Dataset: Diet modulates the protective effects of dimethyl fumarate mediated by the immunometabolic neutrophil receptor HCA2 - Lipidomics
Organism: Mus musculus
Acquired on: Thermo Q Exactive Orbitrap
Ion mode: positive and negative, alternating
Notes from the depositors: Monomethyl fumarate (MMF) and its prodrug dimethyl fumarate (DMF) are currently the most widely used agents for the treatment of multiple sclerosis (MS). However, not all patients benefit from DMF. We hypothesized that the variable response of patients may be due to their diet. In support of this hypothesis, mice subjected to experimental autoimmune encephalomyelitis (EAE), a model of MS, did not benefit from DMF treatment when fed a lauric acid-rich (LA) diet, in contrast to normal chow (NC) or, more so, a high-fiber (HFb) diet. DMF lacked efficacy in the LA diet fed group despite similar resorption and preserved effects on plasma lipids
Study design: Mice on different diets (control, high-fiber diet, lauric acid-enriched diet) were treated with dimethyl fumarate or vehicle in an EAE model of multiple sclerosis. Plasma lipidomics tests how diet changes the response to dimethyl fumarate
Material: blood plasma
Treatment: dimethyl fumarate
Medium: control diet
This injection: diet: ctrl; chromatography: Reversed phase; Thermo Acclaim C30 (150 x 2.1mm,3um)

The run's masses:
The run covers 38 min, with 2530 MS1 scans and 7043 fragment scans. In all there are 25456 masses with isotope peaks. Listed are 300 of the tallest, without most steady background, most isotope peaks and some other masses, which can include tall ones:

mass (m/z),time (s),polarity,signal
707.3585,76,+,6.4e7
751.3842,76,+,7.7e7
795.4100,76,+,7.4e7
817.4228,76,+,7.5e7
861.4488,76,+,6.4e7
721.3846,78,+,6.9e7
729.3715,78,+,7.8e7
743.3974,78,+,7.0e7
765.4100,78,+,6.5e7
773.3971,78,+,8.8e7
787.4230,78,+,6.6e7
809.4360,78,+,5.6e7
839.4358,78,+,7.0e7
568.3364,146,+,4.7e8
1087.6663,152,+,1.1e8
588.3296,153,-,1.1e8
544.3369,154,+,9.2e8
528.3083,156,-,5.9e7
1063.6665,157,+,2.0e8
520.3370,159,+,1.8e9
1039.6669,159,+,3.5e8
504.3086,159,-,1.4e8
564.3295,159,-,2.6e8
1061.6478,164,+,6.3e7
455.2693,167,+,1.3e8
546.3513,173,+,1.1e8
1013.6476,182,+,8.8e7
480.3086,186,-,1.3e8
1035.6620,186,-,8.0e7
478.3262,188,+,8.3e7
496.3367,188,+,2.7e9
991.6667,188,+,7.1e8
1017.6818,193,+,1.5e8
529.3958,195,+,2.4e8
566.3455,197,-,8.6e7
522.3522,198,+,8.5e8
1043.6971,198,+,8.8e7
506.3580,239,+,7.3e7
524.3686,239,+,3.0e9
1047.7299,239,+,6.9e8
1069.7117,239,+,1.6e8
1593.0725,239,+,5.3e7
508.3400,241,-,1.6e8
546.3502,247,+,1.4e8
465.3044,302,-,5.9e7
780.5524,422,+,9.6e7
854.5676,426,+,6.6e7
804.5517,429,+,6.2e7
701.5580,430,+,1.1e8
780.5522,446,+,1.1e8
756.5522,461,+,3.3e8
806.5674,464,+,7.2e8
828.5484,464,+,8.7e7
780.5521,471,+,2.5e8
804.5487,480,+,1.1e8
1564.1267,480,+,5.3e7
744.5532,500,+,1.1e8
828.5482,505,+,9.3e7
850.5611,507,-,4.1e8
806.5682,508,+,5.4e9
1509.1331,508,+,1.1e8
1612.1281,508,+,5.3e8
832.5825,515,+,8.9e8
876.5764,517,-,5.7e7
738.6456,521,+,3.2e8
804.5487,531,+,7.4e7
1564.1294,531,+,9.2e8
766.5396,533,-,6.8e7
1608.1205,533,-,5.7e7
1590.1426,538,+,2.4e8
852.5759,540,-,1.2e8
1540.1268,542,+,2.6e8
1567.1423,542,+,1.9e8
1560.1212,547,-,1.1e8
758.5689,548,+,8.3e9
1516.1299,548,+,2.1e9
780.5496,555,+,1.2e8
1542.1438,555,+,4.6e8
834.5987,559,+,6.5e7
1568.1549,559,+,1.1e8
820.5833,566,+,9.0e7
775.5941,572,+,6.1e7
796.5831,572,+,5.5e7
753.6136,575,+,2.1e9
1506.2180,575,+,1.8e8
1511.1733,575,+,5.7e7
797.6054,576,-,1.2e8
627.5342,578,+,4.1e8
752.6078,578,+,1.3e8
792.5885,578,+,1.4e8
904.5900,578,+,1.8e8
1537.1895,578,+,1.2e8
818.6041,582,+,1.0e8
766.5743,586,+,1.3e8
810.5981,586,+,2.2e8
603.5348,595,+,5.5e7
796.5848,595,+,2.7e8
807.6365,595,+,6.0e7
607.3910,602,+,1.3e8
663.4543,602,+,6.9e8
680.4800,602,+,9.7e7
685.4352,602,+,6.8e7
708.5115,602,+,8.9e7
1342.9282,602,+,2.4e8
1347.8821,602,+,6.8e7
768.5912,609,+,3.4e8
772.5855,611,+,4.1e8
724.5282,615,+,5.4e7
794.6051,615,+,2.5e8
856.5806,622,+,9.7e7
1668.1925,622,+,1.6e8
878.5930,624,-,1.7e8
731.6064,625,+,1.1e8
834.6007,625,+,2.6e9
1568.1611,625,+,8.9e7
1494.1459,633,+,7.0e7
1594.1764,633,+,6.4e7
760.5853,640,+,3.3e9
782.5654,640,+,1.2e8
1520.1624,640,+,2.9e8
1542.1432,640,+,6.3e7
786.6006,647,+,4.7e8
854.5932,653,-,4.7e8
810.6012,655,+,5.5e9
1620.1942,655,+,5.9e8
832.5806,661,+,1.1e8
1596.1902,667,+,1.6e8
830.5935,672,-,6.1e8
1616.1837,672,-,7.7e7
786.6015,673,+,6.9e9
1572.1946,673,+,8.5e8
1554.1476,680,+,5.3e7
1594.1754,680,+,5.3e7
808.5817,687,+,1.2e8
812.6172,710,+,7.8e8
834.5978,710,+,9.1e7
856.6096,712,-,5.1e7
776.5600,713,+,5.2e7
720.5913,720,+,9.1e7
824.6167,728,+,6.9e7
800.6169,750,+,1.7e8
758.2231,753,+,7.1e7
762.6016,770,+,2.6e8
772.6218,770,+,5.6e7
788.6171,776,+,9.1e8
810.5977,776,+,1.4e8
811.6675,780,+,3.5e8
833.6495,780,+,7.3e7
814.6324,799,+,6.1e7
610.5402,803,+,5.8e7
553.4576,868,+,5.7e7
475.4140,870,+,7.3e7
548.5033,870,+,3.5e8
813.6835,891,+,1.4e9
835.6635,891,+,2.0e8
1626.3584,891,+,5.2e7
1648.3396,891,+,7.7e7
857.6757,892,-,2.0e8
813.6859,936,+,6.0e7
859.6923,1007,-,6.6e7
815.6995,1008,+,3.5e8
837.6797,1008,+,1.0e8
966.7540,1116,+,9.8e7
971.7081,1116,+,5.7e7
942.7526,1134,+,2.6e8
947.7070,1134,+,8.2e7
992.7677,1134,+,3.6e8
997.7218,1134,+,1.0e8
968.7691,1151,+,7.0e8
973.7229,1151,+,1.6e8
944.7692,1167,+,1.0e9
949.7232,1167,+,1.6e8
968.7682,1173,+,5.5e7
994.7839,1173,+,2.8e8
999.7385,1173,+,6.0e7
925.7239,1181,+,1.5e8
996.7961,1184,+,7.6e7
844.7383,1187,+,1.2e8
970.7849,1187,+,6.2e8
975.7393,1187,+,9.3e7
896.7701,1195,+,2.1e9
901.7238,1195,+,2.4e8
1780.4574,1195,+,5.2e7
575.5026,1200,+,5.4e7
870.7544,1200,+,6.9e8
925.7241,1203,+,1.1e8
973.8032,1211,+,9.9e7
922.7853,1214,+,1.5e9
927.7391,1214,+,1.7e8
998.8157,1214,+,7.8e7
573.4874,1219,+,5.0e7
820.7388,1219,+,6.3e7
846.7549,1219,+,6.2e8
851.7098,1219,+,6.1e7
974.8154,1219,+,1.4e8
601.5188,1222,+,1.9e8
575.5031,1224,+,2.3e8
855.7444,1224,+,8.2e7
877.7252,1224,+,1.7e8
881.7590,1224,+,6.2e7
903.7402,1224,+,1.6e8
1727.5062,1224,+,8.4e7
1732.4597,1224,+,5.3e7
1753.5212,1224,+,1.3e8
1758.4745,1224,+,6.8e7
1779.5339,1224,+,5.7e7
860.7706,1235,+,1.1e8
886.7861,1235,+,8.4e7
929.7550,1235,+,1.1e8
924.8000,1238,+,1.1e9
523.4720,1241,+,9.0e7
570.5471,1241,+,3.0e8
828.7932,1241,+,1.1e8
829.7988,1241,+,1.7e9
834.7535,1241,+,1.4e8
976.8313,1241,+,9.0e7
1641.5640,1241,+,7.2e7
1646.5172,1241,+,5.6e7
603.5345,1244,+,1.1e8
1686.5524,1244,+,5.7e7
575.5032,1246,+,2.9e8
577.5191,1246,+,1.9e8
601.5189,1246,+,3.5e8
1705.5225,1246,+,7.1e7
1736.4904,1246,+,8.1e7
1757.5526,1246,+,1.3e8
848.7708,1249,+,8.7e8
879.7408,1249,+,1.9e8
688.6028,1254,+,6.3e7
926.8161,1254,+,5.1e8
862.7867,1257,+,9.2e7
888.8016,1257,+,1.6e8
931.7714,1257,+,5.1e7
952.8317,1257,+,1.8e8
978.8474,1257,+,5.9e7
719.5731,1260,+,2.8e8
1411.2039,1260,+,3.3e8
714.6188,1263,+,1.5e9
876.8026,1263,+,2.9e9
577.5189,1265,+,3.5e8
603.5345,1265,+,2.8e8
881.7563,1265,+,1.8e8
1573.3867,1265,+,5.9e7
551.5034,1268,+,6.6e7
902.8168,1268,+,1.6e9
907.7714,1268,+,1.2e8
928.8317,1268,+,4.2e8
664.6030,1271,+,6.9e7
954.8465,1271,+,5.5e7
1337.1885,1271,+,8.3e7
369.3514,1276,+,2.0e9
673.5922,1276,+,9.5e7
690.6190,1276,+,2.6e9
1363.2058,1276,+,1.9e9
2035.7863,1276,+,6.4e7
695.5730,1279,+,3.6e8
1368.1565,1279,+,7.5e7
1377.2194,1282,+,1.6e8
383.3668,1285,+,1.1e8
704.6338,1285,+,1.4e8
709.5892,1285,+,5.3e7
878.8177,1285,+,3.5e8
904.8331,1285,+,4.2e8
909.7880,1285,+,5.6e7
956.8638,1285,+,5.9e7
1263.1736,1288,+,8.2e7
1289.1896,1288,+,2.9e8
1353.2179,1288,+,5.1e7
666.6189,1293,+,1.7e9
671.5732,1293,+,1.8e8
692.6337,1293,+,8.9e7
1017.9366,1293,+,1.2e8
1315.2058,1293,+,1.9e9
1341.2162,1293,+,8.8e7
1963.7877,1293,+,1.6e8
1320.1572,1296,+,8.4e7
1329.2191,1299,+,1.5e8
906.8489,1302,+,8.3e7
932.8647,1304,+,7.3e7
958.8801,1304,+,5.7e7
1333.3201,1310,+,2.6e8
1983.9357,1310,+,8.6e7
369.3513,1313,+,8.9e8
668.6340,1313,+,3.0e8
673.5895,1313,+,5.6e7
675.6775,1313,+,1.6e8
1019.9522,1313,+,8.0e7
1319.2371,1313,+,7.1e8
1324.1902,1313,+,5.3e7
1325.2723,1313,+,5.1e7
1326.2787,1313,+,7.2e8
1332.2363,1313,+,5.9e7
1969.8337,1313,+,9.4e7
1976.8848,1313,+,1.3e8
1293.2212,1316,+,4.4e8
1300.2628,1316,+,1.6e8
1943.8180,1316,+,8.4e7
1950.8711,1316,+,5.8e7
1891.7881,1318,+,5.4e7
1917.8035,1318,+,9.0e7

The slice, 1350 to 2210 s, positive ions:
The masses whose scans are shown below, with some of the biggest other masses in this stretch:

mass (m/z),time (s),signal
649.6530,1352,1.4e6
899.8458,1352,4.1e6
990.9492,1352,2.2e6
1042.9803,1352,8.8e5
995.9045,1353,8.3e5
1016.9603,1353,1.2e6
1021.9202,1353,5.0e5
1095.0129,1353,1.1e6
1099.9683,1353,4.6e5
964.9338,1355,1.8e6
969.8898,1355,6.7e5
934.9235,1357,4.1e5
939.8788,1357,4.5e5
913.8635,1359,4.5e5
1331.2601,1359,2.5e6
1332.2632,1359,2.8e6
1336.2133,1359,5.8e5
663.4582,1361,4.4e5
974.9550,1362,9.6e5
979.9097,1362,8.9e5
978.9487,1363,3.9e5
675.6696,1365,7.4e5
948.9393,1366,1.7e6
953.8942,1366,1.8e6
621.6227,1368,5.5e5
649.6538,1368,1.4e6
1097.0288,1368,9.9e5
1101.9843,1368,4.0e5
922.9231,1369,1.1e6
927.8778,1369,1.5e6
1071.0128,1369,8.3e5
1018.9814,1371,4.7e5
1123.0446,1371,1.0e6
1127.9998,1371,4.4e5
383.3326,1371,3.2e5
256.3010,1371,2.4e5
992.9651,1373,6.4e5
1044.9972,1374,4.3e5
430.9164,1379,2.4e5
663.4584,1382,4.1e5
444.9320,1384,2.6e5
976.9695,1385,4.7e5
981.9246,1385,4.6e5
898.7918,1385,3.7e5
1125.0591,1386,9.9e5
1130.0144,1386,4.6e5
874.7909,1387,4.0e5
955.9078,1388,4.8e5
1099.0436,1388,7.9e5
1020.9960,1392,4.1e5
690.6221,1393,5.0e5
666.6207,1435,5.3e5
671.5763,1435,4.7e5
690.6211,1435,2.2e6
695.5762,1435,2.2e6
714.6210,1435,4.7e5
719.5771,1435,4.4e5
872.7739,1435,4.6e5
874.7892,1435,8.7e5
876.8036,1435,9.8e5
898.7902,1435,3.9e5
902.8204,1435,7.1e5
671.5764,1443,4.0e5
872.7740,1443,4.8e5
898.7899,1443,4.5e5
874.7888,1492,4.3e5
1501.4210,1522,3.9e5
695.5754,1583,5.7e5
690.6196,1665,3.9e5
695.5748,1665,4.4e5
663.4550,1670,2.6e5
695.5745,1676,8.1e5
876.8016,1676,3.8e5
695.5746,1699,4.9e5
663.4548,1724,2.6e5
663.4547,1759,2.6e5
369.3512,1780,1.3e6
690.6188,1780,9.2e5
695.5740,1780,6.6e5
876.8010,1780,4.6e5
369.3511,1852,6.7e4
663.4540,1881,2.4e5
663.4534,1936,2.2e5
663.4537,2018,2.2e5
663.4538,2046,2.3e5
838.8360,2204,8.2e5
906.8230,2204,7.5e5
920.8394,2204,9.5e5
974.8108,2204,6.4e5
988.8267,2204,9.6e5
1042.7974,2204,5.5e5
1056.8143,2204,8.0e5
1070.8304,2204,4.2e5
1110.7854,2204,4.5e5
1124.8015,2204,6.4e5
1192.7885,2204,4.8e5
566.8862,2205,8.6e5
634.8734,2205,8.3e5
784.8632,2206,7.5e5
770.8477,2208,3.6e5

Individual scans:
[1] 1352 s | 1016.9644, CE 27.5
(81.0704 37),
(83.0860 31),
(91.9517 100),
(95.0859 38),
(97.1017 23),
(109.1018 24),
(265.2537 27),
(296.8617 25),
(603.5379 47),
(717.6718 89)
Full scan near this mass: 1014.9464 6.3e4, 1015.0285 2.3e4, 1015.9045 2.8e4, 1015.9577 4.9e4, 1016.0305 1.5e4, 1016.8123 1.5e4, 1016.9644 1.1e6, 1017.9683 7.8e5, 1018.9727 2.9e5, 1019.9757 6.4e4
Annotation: Ion formula C65H126NO6+; adduct and structure open. This scan alone may not settle the call.

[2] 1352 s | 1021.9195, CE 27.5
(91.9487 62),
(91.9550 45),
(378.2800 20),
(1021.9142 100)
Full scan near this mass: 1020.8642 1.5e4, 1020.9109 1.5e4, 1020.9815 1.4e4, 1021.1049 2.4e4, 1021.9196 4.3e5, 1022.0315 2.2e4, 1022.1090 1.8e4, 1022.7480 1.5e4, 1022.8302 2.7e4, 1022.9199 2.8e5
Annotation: Ion formula probably C65H122NaO6+. This ion alone may not settle the call.

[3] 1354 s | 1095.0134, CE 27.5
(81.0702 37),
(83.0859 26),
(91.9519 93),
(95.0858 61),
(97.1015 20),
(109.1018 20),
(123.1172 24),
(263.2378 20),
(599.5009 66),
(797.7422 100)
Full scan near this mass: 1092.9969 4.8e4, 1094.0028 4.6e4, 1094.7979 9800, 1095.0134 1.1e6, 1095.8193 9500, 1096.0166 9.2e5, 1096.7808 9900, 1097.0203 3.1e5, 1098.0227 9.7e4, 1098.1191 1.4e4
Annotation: Ion formula probably C71H132NO6+.
Annotated peaks:
797.7422: C53H97O4+
263.2378: C18H31O+
123.1172: C9H15+
109.1018: C8H13+
97.1015: C7H13+
95.0858: C7H11+
83.0859: C6H11+
81.0702: C6H9+

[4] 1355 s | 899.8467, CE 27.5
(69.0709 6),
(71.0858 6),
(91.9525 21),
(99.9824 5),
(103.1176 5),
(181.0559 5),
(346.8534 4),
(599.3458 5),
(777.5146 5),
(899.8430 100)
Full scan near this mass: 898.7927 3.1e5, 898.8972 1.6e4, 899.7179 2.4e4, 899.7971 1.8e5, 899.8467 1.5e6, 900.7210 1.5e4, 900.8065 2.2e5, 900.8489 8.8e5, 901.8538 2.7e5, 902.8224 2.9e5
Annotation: Fragments with one fitting formula: 71.0858 C5H11+, 69.0709 C5H9+. Formula: undetermined. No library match.

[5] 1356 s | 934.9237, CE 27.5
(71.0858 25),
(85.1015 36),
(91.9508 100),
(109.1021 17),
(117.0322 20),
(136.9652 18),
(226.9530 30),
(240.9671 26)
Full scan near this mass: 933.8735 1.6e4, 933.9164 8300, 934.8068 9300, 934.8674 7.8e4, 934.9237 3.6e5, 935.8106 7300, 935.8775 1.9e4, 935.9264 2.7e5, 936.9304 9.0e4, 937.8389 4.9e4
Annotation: Fragments with one fitting formula: 109.1021 C8H13+, 85.1015 C6H13+, 71.0858 C5H11+. Formula: undetermined. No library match.

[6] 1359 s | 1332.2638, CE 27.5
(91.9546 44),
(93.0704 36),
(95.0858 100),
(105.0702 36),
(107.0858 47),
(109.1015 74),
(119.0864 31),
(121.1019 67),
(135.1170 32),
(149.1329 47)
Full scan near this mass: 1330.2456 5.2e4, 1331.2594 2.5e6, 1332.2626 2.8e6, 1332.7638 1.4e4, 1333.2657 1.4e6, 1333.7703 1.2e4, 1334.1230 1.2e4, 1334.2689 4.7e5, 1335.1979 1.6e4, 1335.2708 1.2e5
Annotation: Fragments with one fitting formula: 149.1329 C11H17+, 135.1170 C10H15+, 121.1019 C9H13+, 119.0864 C9H11+, 109.1015 C8H13+, 107.0858 C8H11+, 105.0702 C8H9+, 95.0858 C7H11+, 93.0704 C7H9+. Formula: undetermined. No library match.

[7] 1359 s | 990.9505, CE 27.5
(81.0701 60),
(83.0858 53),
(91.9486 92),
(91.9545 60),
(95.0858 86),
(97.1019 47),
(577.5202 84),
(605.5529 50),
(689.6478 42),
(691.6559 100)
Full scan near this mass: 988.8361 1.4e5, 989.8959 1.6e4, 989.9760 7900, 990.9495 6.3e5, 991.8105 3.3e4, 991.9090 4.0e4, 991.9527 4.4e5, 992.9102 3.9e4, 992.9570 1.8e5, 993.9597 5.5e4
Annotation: Ion formula C63H124NO6+; adduct and structure open. Likely class: Glycerolipids. This scan alone may not settle the call.
Annotated peaks:
689.6478: C45H85O4+
605.5529: C39H73O4+
577.5202: C37H69O4+
97.1019: C7H13+
95.0858: C7H11+
83.0858: C6H11+
81.0701: C6H9+

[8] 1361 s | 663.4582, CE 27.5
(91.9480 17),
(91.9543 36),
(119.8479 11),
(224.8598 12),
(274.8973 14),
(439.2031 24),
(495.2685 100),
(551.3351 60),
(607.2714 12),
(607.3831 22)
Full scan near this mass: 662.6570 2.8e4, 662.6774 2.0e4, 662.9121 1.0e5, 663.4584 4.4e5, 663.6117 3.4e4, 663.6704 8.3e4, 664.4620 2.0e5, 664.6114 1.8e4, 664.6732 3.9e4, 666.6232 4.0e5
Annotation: Ion formula C42H64O4P+; adduct and structure open. This scan alone may not settle the call. Some main peaks are unassigned, so the spectrum may be mixed.

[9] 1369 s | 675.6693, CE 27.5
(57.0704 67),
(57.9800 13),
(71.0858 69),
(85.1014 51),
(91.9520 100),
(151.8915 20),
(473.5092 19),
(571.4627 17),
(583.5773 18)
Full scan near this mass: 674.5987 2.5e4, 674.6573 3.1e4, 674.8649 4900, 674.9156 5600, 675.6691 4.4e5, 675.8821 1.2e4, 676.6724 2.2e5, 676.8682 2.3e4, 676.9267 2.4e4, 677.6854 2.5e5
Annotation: Fragments with one fitting formula: 85.1014 C6H13+, 71.0858 C5H11+, 57.0704 C4H9+. Formula: undetermined. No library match.

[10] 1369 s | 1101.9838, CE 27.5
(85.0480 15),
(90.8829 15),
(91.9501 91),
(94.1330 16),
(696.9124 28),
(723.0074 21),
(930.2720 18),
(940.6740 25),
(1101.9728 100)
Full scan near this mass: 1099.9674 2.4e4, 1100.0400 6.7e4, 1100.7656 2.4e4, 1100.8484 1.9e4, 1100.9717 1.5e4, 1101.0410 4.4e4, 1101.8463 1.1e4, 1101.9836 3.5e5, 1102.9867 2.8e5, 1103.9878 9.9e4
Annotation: Ion formula probably C71H130NaO6+. This ion alone may not settle the call. Some main peaks are unassigned, so the spectrum may be mixed.

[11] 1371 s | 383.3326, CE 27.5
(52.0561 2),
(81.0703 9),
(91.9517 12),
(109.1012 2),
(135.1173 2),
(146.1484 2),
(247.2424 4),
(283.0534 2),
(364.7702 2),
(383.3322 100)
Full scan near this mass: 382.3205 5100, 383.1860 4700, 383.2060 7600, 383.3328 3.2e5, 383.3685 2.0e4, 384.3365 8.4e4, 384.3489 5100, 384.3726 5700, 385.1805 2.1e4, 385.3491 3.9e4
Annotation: Ion formula C27H43O+; adduct and structure open. This scan alone may not settle the call.

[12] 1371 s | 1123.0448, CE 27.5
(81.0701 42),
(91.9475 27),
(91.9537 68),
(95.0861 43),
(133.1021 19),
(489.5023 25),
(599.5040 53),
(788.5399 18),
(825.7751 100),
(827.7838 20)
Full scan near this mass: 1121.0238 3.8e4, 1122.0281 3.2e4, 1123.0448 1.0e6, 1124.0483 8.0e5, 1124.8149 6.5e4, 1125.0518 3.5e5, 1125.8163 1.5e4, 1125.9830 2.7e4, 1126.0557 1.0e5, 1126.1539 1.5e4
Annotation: Ion formula probably C73H136NO6+.
Annotated peaks:
827.7838: C55H103O4+
825.7751: C55H101O4+
489.5023: C34H65O+
133.1021: C10H13+
95.0861: C7H11+
81.0701: C6H9+

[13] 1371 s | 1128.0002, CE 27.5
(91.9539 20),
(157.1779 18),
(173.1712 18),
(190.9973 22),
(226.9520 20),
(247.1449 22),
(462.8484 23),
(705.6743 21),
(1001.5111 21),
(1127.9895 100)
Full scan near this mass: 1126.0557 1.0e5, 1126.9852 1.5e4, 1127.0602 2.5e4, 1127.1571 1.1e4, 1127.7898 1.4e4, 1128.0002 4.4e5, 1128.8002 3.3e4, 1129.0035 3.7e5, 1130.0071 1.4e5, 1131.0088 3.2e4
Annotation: Ion formula probably C73H132NaO6+. This ion alone may not settle the call.

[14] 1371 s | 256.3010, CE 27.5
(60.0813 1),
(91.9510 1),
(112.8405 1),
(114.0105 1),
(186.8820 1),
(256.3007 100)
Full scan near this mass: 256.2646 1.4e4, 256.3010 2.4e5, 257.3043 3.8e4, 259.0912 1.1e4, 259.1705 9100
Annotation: Ion formula probably C17H38N+.

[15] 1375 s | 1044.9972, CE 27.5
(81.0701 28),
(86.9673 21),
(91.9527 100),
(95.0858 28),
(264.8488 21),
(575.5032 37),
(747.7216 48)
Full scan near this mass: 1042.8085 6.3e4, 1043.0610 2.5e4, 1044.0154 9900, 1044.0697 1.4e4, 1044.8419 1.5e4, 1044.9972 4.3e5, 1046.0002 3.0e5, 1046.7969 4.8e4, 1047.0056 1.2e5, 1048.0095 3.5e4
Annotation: Fragments with one fitting formula: 95.0858 C7H11+, 81.0701 C6H9+. Formula: undetermined. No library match.

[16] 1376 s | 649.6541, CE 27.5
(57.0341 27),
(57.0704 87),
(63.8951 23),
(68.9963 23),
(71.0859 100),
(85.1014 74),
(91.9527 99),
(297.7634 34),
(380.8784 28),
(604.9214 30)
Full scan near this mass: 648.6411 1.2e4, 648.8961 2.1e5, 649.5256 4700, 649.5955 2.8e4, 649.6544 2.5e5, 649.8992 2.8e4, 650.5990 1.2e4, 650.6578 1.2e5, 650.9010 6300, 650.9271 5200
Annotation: Fragments with one fitting formula: 85.1014 C6H13+, 71.0859 C5H11+, 57.0704 C4H9+, 57.0341 C3H5O+. Formula: undetermined. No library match.

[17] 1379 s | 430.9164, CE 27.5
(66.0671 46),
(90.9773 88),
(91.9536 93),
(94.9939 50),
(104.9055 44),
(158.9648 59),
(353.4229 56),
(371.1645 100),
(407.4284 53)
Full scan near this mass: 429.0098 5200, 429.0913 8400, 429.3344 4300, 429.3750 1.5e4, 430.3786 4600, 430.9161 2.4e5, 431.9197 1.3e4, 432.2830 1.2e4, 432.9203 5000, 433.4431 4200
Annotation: Likely salt cluster ion. This scan alone may not settle the call.

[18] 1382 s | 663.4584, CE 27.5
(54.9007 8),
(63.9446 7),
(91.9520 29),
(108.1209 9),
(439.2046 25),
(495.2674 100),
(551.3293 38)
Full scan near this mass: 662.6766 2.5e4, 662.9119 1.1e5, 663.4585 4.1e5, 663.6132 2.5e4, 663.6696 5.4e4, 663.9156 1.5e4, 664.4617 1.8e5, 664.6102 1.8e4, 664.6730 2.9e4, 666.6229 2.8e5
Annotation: [M+H]+ of C42H63O4P; probably Tris(2,4-di-tert-butylphenyl)phosphate, CC(C)(C)c1ccc(OP(=O)(Oc2ccc(C(C)(C)C)cc2C(C)(C)C)Oc2ccc(C(C)(C)C)cc2C(C)(C)C)c(C(C)(C)C)c1 or a near isomer.
Possible structures for C42H63O4P [M+H]+ (probability):
Tris(2,4-di-tert-butylphenyl)phosphate, CC(C)(C)c1ccc(OP(=O)(Oc2ccc(C(C)(C)C)cc2C(C)(C)C)Oc2ccc(C(C)(C)C)cc2C(C)(C)C)c(C(C)(C)C)c1 38%
tris(3,5-ditert-butylphenyl) phosphate, CC(C)(C)c1cc(OP(=O)(Oc2cc(C(C)(C)C)cc(C(C)(C)C)c2)Oc2cc(C(C)(C)C)cc(C(C)(C)C)c2)cc(C(C)(C)C)c1 4%
none of these 58%
Annotated peaks:
551.3293: C34H48O4P+
495.2674: C30H40O4P+
439.2046: C26H32O4P+

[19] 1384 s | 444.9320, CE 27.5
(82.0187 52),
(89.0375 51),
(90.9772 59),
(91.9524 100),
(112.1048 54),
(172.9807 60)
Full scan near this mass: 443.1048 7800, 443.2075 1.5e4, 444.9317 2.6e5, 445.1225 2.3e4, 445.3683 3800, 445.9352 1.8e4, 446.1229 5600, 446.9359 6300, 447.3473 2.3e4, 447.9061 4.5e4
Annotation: Likely inorganic or metal-containing ion. This scan alone may not settle the call.

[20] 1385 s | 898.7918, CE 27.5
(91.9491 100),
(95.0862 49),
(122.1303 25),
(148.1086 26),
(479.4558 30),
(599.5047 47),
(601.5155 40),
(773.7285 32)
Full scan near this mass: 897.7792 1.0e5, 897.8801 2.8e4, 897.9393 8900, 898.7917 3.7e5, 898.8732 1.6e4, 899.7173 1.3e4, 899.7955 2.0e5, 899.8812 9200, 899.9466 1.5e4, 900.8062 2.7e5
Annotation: Ion formula C57H104NO6+; adduct and structure open. This scan alone may not settle the call.

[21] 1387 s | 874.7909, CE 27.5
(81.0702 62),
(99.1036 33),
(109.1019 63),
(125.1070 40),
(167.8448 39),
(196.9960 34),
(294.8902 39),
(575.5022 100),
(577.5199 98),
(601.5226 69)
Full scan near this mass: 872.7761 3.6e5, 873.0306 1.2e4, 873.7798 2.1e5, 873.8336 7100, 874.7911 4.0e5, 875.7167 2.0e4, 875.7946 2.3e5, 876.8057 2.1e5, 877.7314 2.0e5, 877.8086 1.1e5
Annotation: Ion formula probably C55H104NO6+. Likely class: Glycerolipids.
Annotated peaks:
601.5226: C39H69O4+
577.5199: C37H69O4+
575.5022: C37H67O4+
109.1019: C8H13+
81.0702: C6H9+

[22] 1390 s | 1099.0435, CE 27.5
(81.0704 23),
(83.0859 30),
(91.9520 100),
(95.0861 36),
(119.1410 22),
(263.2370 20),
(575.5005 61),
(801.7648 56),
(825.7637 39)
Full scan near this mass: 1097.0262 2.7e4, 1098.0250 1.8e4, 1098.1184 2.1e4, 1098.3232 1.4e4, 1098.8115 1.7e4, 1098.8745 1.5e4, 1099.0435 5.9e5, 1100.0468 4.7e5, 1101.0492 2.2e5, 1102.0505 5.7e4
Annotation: Ion formula probably C71H136NO6+. This scan alone may not settle the call.
Annotated peaks:
825.7637: C54H99NO4+•
801.7648: C52H99NO4+•
263.2370: C18H31O+
95.0861: C7H11+
83.0859: C6H11+
81.0704: C6H9+

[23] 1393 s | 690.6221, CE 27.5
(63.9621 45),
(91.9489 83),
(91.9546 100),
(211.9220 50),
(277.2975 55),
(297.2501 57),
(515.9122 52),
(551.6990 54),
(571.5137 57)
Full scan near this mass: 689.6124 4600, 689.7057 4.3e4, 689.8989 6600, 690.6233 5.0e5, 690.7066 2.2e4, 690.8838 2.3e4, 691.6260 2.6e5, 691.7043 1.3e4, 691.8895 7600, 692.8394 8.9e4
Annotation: Likely inorganic or metal-containing ion.

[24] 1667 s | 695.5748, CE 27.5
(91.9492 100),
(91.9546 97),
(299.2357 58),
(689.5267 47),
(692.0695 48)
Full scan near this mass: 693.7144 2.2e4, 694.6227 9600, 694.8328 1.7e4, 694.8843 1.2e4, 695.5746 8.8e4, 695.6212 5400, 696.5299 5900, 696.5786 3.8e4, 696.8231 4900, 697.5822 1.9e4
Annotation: Likely inorganic or metal-containing ion.

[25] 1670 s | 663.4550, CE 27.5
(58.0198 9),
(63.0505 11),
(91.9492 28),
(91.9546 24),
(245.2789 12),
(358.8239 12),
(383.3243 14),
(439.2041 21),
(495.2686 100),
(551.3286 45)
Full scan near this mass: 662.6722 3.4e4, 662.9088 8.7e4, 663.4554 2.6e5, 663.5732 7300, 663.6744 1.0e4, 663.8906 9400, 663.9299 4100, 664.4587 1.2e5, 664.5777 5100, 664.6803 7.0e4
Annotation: [M+H]+ of C42H63O4P, probably Tris(2,4-di-tert-butylphenyl)phosphate, CC(C)(C)c1ccc(OP(=O)(Oc2ccc(C(C)(C)C)cc2C(C)(C)C)Oc2ccc(C(C)(C)C)cc2C(C)(C)C)c(C(C)(C)C)c1. This scan alone may not settle the call.
Possible structures for C42H63O4P [M+H]+ (probability):
Tris(2,4-di-tert-butylphenyl)phosphate, CC(C)(C)c1ccc(OP(=O)(Oc2ccc(C(C)(C)C)cc2C(C)(C)C)Oc2ccc(C(C)(C)C)cc2C(C)(C)C)c(C(C)(C)C)c1 74%
tris(3,5-ditert-butylphenyl) phosphate, CC(C)(C)c1cc(OP(=O)(Oc2cc(C(C)(C)C)cc(C(C)(C)C)c2)Oc2cc(C(C)(C)C)cc(C(C)(C)C)c2)cc(C(C)(C)C)c1 4%
none of these 22%
Annotated peaks:
551.3286: C34H48O4P+
495.2686: C30H40O4P+
439.2041: C26H32O4P+

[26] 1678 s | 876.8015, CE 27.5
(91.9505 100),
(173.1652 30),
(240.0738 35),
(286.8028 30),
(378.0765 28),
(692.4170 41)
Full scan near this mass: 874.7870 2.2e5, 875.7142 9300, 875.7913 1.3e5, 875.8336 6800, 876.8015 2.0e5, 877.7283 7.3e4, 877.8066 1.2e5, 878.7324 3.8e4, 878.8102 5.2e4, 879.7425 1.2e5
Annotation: Ion formula probably C55H106NO6+. Some main peaks are unassigned, so the spectrum may be mixed.

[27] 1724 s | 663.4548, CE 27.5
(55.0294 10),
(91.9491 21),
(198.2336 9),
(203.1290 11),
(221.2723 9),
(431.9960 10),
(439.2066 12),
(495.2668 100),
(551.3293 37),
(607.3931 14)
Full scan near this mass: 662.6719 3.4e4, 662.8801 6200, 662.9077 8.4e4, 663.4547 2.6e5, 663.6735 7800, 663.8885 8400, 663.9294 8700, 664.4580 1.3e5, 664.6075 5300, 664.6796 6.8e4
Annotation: [M+H]+ of C42H63O4P; probably Tris(2,4-di-tert-butylphenyl)phosphate, CC(C)(C)c1ccc(OP(=O)(Oc2ccc(C(C)(C)C)cc2C(C)(C)C)Oc2ccc(C(C)(C)C)cc2C(C)(C)C)c(C(C)(C)C)c1 or a near isomer. Likely class: Organic phosphoric acids and derivatives.
Possible structures for C42H63O4P [M+H]+ (probability):
Tris(2,4-di-tert-butylphenyl)phosphate, CC(C)(C)c1ccc(OP(=O)(Oc2ccc(C(C)(C)C)cc2C(C)(C)C)Oc2ccc(C(C)(C)C)cc2C(C)(C)C)c(C(C)(C)C)c1 38%
tris(3,5-ditert-butylphenyl) phosphate, CC(C)(C)c1cc(OP(=O)(Oc2cc(C(C)(C)C)cc(C(C)(C)C)c2)Oc2cc(C(C)(C)C)cc(C(C)(C)C)c2)cc(C(C)(C)C)c1 4%
none of these 58%
Annotated peaks:
607.3931: C38H56O4P+
551.3293: C34H48O4P+
495.2668: C30H40O4P+
439.2066: C26H32O4P+

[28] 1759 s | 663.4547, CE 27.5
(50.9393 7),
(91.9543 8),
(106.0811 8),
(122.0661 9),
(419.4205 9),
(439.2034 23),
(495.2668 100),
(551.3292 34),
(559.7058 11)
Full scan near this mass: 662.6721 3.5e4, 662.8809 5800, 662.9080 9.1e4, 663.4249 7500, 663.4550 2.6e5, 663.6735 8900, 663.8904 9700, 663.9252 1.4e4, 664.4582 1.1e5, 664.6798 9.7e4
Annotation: [M+H]+ of C42H63O4P; probably Tris(2,4-di-tert-butylphenyl)phosphate, CC(C)(C)c1ccc(OP(=O)(Oc2ccc(C(C)(C)C)cc2C(C)(C)C)Oc2ccc(C(C)(C)C)cc2C(C)(C)C)c(C(C)(C)C)c1 or a near isomer.
Possible structures for C42H63O4P [M+H]+ (probability):
Tris(2,4-di-tert-butylphenyl)phosphate, CC(C)(C)c1ccc(OP(=O)(Oc2ccc(C(C)(C)C)cc2C(C)(C)C)Oc2ccc(C(C)(C)C)cc2C(C)(C)C)c(C(C)(C)C)c1 37%
tris(3,5-ditert-butylphenyl) phosphate, CC(C)(C)c1cc(OP(=O)(Oc2cc(C(C)(C)C)cc(C(C)(C)C)c2)Oc2cc(C(C)(C)C)cc(C(C)(C)C)c2)cc(C(C)(C)C)c1 4%
none of these 59%
Annotated peaks:
551.3292: C34H48O4P+
495.2668: C30H40O4P+
439.2034: C26H32O4P+

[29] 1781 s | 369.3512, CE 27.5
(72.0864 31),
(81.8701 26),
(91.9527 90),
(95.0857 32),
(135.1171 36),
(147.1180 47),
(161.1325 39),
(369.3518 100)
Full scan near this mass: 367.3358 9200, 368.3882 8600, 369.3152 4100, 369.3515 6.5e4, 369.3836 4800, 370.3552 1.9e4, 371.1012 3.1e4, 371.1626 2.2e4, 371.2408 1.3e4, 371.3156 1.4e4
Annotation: Ion formula probably C27H45+. This spectrum alone may not be enough to confirm it.
Possible structures (probability):
CCCCCCC(C)C1CCC2C3CC=C4CC(O)CCC4(C)C3CCC12C as [M+H-H2O]+ 3%
Cholesterol, CC(C)CCCC(C)C1CCC2C3CC=C4CC(O)CCC4(C)C3CCC12C as [M+H-H2O]+ 3%
5-beta-cholestan-3-beta,6-beta-diol, CC(C)CCCC(C)C1CCC2C3CC(O)C4CC(O)CCC4(C)C3CCC12C as [M+H-2H2O]+ 3%
5alpha-Hydroxycholesterol, CC(C)CCCC(C)C1CCC2C3CCC4(O)CC(O)CCC4(C)C3CCC12C as [M+H-2H2O]+ 3%
none of these 88%
Annotated peaks:
369.3518: precursor
161.1325: C12H17+
147.1180: C11H15+
135.1171: C10H15+
95.0857: C7H11+

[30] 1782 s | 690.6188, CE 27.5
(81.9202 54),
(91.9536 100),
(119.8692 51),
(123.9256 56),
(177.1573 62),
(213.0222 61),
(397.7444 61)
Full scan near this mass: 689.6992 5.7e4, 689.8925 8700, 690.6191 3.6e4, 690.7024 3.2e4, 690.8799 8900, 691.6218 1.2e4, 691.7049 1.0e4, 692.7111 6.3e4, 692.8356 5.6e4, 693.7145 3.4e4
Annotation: Ion formula probably C47H80NO2+. Some main peaks are unassigned, so the spectrum may be mixed. The spectrum may be mixed.

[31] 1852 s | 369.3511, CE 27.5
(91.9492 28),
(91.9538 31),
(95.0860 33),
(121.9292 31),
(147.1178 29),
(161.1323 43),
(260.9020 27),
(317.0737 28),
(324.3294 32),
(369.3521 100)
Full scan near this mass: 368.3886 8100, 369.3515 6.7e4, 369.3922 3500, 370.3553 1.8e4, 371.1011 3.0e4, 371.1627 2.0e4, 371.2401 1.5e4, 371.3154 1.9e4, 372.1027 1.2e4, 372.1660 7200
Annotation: Ion formula probably C27H45+. This spectrum alone may not be enough to confirm it. Some main peaks are unassigned, so the spectrum may be mixed.

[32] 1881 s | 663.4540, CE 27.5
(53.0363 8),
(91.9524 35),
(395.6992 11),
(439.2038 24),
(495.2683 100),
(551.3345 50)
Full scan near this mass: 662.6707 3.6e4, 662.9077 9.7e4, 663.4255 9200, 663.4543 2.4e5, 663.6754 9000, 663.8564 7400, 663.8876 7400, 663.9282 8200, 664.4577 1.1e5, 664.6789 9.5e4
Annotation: Ion formula probably C42H64O4P+. This spectrum alone may not be enough to confirm it.
Possible structures for C42H63O4P [M+H]+ (probability):
Tris(2,4-di-tert-butylphenyl)phosphate, CC(C)(C)c1ccc(OP(=O)(Oc2ccc(C(C)(C)C)cc2C(C)(C)C)Oc2ccc(C(C)(C)C)cc2C(C)(C)C)c(C(C)(C)C)c1 49%
tris(3,5-ditert-butylphenyl) phosphate, CC(C)(C)c1cc(OP(=O)(Oc2cc(C(C)(C)C)cc(C(C)(C)C)c2)Oc2cc(C(C)(C)C)cc(C(C)(C)C)c2)cc(C(C)(C)C)c1 5%
none of these 46%
Annotated peaks:
495.2683: C30H40O4P+
439.2038: C26H32O4P+

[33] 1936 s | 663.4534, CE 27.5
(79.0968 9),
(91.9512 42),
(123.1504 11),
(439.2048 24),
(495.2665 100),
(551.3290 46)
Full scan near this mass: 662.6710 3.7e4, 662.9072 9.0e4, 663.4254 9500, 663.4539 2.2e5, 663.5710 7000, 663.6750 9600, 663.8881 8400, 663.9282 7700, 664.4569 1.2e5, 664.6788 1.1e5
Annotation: [M+H]+ of C42H63O4P; probably Tris(2,4-di-tert-butylphenyl)phosphate, CC(C)(C)c1ccc(OP(=O)(Oc2ccc(C(C)(C)C)cc2C(C)(C)C)Oc2ccc(C(C)(C)C)cc2C(C)(C)C)c(C(C)(C)C)c1 or a near isomer.
Possible structures for C42H63O4P [M+H]+ (probability):
Tris(2,4-di-tert-butylphenyl)phosphate, CC(C)(C)c1ccc(OP(=O)(Oc2ccc(C(C)(C)C)cc2C(C)(C)C)Oc2ccc(C(C)(C)C)cc2C(C)(C)C)c(C(C)(C)C)c1 38%
tris(3,5-ditert-butylphenyl) phosphate, CC(C)(C)c1cc(OP(=O)(Oc2cc(C(C)(C)C)cc(C(C)(C)C)c2)Oc2cc(C(C)(C)C)cc(C(C)(C)C)c2)cc(C(C)(C)C)c1 4%
none of these 58%
Annotated peaks:
551.3290: C34H48O4P+
495.2665: C30H40O4P+
439.2048: C26H32O4P+

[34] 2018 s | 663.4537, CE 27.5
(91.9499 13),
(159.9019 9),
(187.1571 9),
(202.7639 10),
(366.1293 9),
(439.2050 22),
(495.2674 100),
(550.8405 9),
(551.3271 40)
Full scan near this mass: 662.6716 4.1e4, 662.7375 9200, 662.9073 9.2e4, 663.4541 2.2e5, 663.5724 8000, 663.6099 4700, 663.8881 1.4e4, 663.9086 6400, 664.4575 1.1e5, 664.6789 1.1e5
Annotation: [M+H]+ of C42H63O4P; probably Tris(2,4-di-tert-butylphenyl)phosphate, CC(C)(C)c1ccc(OP(=O)(Oc2ccc(C(C)(C)C)cc2C(C)(C)C)Oc2ccc(C(C)(C)C)cc2C(C)(C)C)c(C(C)(C)C)c1 or a near isomer.
Possible structures for C42H63O4P [M+H]+ (probability):
Tris(2,4-di-tert-butylphenyl)phosphate, CC(C)(C)c1ccc(OP(=O)(Oc2ccc(C(C)(C)C)cc2C(C)(C)C)Oc2ccc(C(C)(C)C)cc2C(C)(C)C)c(C(C)(C)C)c1 37%
tris(3,5-ditert-butylphenyl) phosphate, CC(C)(C)c1cc(OP(=O)(Oc2cc(C(C)(C)C)cc(C(C)(C)C)c2)Oc2cc(C(C)(C)C)cc(C(C)(C)C)c2)cc(C(C)(C)C)c1 4%
none of these 59%
Annotated peaks:
551.3271: C34H48O4P+
495.2674: C30H40O4P+
439.2050: C26H32O4P+

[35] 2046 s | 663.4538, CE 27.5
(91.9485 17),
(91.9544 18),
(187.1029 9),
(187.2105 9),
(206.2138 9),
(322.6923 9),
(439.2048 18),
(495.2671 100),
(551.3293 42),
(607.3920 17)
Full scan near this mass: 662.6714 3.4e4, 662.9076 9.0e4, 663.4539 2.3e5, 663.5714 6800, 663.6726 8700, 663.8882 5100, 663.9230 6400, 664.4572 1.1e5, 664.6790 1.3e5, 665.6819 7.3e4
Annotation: Ion formula probably C42H64O4P+. This spectrum alone may not be enough to confirm it.
Possible structures for C42H63O4P [M+H]+ (probability):
Tris(2,4-di-tert-butylphenyl)phosphate, CC(C)(C)c1ccc(OP(=O)(Oc2ccc(C(C)(C)C)cc2C(C)(C)C)Oc2ccc(C(C)(C)C)cc2C(C)(C)C)c(C(C)(C)C)c1 49%
tris(3,5-ditert-butylphenyl) phosphate, CC(C)(C)c1cc(OP(=O)(Oc2cc(C(C)(C)C)cc(C(C)(C)C)c2)Oc2cc(C(C)(C)C)cc(C(C)(C)C)c2)cc(C(C)(C)C)c1 5%
none of these 46%
Annotated peaks:
607.3920: C38H56O4P+
551.3293: C34H48O4P+
495.2671: C30H40O4P+
439.2048: C26H32O4P+

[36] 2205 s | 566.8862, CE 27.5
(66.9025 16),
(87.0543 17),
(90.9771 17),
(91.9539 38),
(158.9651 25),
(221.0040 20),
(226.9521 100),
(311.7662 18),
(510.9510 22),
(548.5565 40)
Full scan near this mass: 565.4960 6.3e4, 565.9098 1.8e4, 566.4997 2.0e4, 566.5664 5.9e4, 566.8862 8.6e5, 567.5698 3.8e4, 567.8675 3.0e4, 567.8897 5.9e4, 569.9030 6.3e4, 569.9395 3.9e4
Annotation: Likely salt cluster ion.

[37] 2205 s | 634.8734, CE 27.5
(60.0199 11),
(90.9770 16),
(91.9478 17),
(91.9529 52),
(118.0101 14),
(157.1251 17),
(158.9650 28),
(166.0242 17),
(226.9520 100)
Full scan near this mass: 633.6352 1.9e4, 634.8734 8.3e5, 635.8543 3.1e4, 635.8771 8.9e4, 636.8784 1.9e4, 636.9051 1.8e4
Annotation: Likely salt cluster ion.

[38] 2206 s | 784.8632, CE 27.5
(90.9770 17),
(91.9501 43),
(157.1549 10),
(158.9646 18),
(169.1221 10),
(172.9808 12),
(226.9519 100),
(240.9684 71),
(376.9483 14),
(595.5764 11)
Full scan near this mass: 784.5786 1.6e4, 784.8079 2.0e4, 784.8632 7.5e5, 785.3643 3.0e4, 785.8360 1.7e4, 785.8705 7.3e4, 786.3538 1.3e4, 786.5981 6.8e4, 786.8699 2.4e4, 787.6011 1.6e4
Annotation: Reads as salt cluster ion (C12H13O22Na12+).

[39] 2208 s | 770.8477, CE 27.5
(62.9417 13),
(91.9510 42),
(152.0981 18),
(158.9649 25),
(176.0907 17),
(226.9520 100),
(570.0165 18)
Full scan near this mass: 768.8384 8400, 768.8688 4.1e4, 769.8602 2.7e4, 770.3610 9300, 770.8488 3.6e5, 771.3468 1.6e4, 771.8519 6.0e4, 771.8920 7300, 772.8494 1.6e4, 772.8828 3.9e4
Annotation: Likely salt cluster ion.

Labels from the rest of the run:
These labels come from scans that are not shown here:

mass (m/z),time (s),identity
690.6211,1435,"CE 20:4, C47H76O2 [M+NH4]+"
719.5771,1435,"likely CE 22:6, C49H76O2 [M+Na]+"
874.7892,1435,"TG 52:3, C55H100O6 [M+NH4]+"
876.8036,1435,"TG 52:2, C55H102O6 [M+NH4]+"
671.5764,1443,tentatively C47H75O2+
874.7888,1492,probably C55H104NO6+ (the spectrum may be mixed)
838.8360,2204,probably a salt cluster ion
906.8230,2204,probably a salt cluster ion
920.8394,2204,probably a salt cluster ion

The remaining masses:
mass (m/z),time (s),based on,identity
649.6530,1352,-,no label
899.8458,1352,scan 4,no label
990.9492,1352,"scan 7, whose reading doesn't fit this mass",no label
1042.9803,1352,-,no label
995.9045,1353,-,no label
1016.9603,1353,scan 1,probably C65H126NO6+
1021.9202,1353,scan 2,tentatively C65H122NaO6+
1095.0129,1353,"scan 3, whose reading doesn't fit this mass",no label
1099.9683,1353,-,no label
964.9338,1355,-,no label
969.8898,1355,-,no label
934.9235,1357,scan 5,no label
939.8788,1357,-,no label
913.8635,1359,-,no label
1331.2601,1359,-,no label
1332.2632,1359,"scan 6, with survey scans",probably an isotope peak of 1331.2601
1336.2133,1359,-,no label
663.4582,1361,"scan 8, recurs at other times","probably C42H64O4P+ (the spectrum may be mixed) (perhaps background, or a peak's tail)"
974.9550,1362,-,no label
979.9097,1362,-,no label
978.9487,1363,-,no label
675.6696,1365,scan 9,no label
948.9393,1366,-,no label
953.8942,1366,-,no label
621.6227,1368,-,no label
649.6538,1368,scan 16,no label
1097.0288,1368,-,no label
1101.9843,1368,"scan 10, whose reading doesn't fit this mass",no label
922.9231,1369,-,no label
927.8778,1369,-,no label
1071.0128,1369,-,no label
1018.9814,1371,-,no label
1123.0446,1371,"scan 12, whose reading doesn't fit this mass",no label
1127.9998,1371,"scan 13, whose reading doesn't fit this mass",no label
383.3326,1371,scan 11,probably C27H43O+
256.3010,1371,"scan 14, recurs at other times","tentatively C17H38N+ (perhaps background, or a peak's tail)"
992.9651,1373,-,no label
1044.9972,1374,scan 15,no label
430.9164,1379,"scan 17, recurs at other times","probably a salt cluster ion (perhaps background, or a peak's tail)"
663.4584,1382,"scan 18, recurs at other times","likely Tris(2,4-di-tert-butylphenyl)phosphate or an isomer, C42H63O4P [M+H]+, usually a lab contaminant (perhaps background, or a peak's tail)"
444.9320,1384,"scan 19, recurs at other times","probably an inorganic or metal-containing ion (perhaps background, or a peak's tail)"
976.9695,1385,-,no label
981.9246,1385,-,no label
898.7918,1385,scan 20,probably C57H104NO6+
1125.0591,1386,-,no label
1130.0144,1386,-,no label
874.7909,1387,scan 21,tentatively C55H104NO6+
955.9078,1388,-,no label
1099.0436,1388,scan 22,tentatively C71H136NO6+
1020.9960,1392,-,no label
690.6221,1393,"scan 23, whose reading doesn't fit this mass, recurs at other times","no label (perhaps background, or a peak's tail)"
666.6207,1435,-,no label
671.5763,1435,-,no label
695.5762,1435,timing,probably [M+Na]+ of the molecule that gives 690.6211 (CE 20:4)
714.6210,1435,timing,probably [M+NH4]+ of the molecule that gives 719.5771 (likely CE 22:6)
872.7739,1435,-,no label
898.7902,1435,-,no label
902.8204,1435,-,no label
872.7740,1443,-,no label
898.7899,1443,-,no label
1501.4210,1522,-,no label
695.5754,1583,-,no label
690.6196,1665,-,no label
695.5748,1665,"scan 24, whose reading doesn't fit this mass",no label
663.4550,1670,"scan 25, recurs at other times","likely Tris(2,4-di-tert-butylphenyl)phosphate, C42H63O4P [M+H]+, usually a lab contaminant (perhaps background, or a peak's tail)"
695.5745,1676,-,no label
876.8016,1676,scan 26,tentatively C55H106NO6+ (the spectrum may be mixed)
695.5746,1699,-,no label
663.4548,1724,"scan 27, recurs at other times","likely Tris(2,4-di-tert-butylphenyl)phosphate or an isomer, C42H63O4P [M+H]+, usually a lab contaminant (perhaps background, or a peak's tail)"
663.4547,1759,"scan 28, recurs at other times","likely Tris(2,4-di-tert-butylphenyl)phosphate or an isomer, C42H63O4P [M+H]+, usually a lab contaminant (perhaps background, or a peak's tail)"
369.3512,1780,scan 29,tentatively C27H45+
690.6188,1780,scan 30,tentatively C47H80NO2+ (the spectrum may be mixed)
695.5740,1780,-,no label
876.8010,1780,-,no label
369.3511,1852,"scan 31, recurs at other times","tentatively C27H45+ (the spectrum may be mixed) (perhaps background, or a peak's tail)"
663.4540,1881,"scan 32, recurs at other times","tentatively C42H64O4P+ (perhaps background, or a peak's tail)"
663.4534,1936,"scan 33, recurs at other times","likely Tris(2,4-di-tert-butylphenyl)phosphate or an isomer, C42H63O4P [M+H]+, usually a lab contaminant (perhaps background, or a peak's tail)"
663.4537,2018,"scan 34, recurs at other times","likely Tris(2,4-di-tert-butylphenyl)phosphate or an isomer, C42H63O4P [M+H]+, usually a lab contaminant (perhaps background, or a peak's tail)"
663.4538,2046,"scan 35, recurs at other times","tentatively C42H64O4P+ (perhaps background, or a peak's tail)"
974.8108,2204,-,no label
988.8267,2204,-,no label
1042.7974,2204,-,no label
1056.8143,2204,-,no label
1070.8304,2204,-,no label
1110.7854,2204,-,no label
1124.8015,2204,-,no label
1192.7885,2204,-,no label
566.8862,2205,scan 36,probably a salt cluster ion
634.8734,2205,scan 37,probably a salt cluster ion
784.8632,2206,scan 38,probably a salt cluster ion
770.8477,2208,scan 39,probably a salt cluster ion

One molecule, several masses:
- At 1435 s, 2 masses probably come from one molecule, CE 20:4 (C47H76O2): 690.6211 [M+NH4]+ and 695.5762 [M+Na]+.
- At 1435 s, 2 masses probably come from one molecule, likely CE 22:6 (C49H76O2): 719.5771 [M+Na]+ and 714.6210 [M+NH4]+.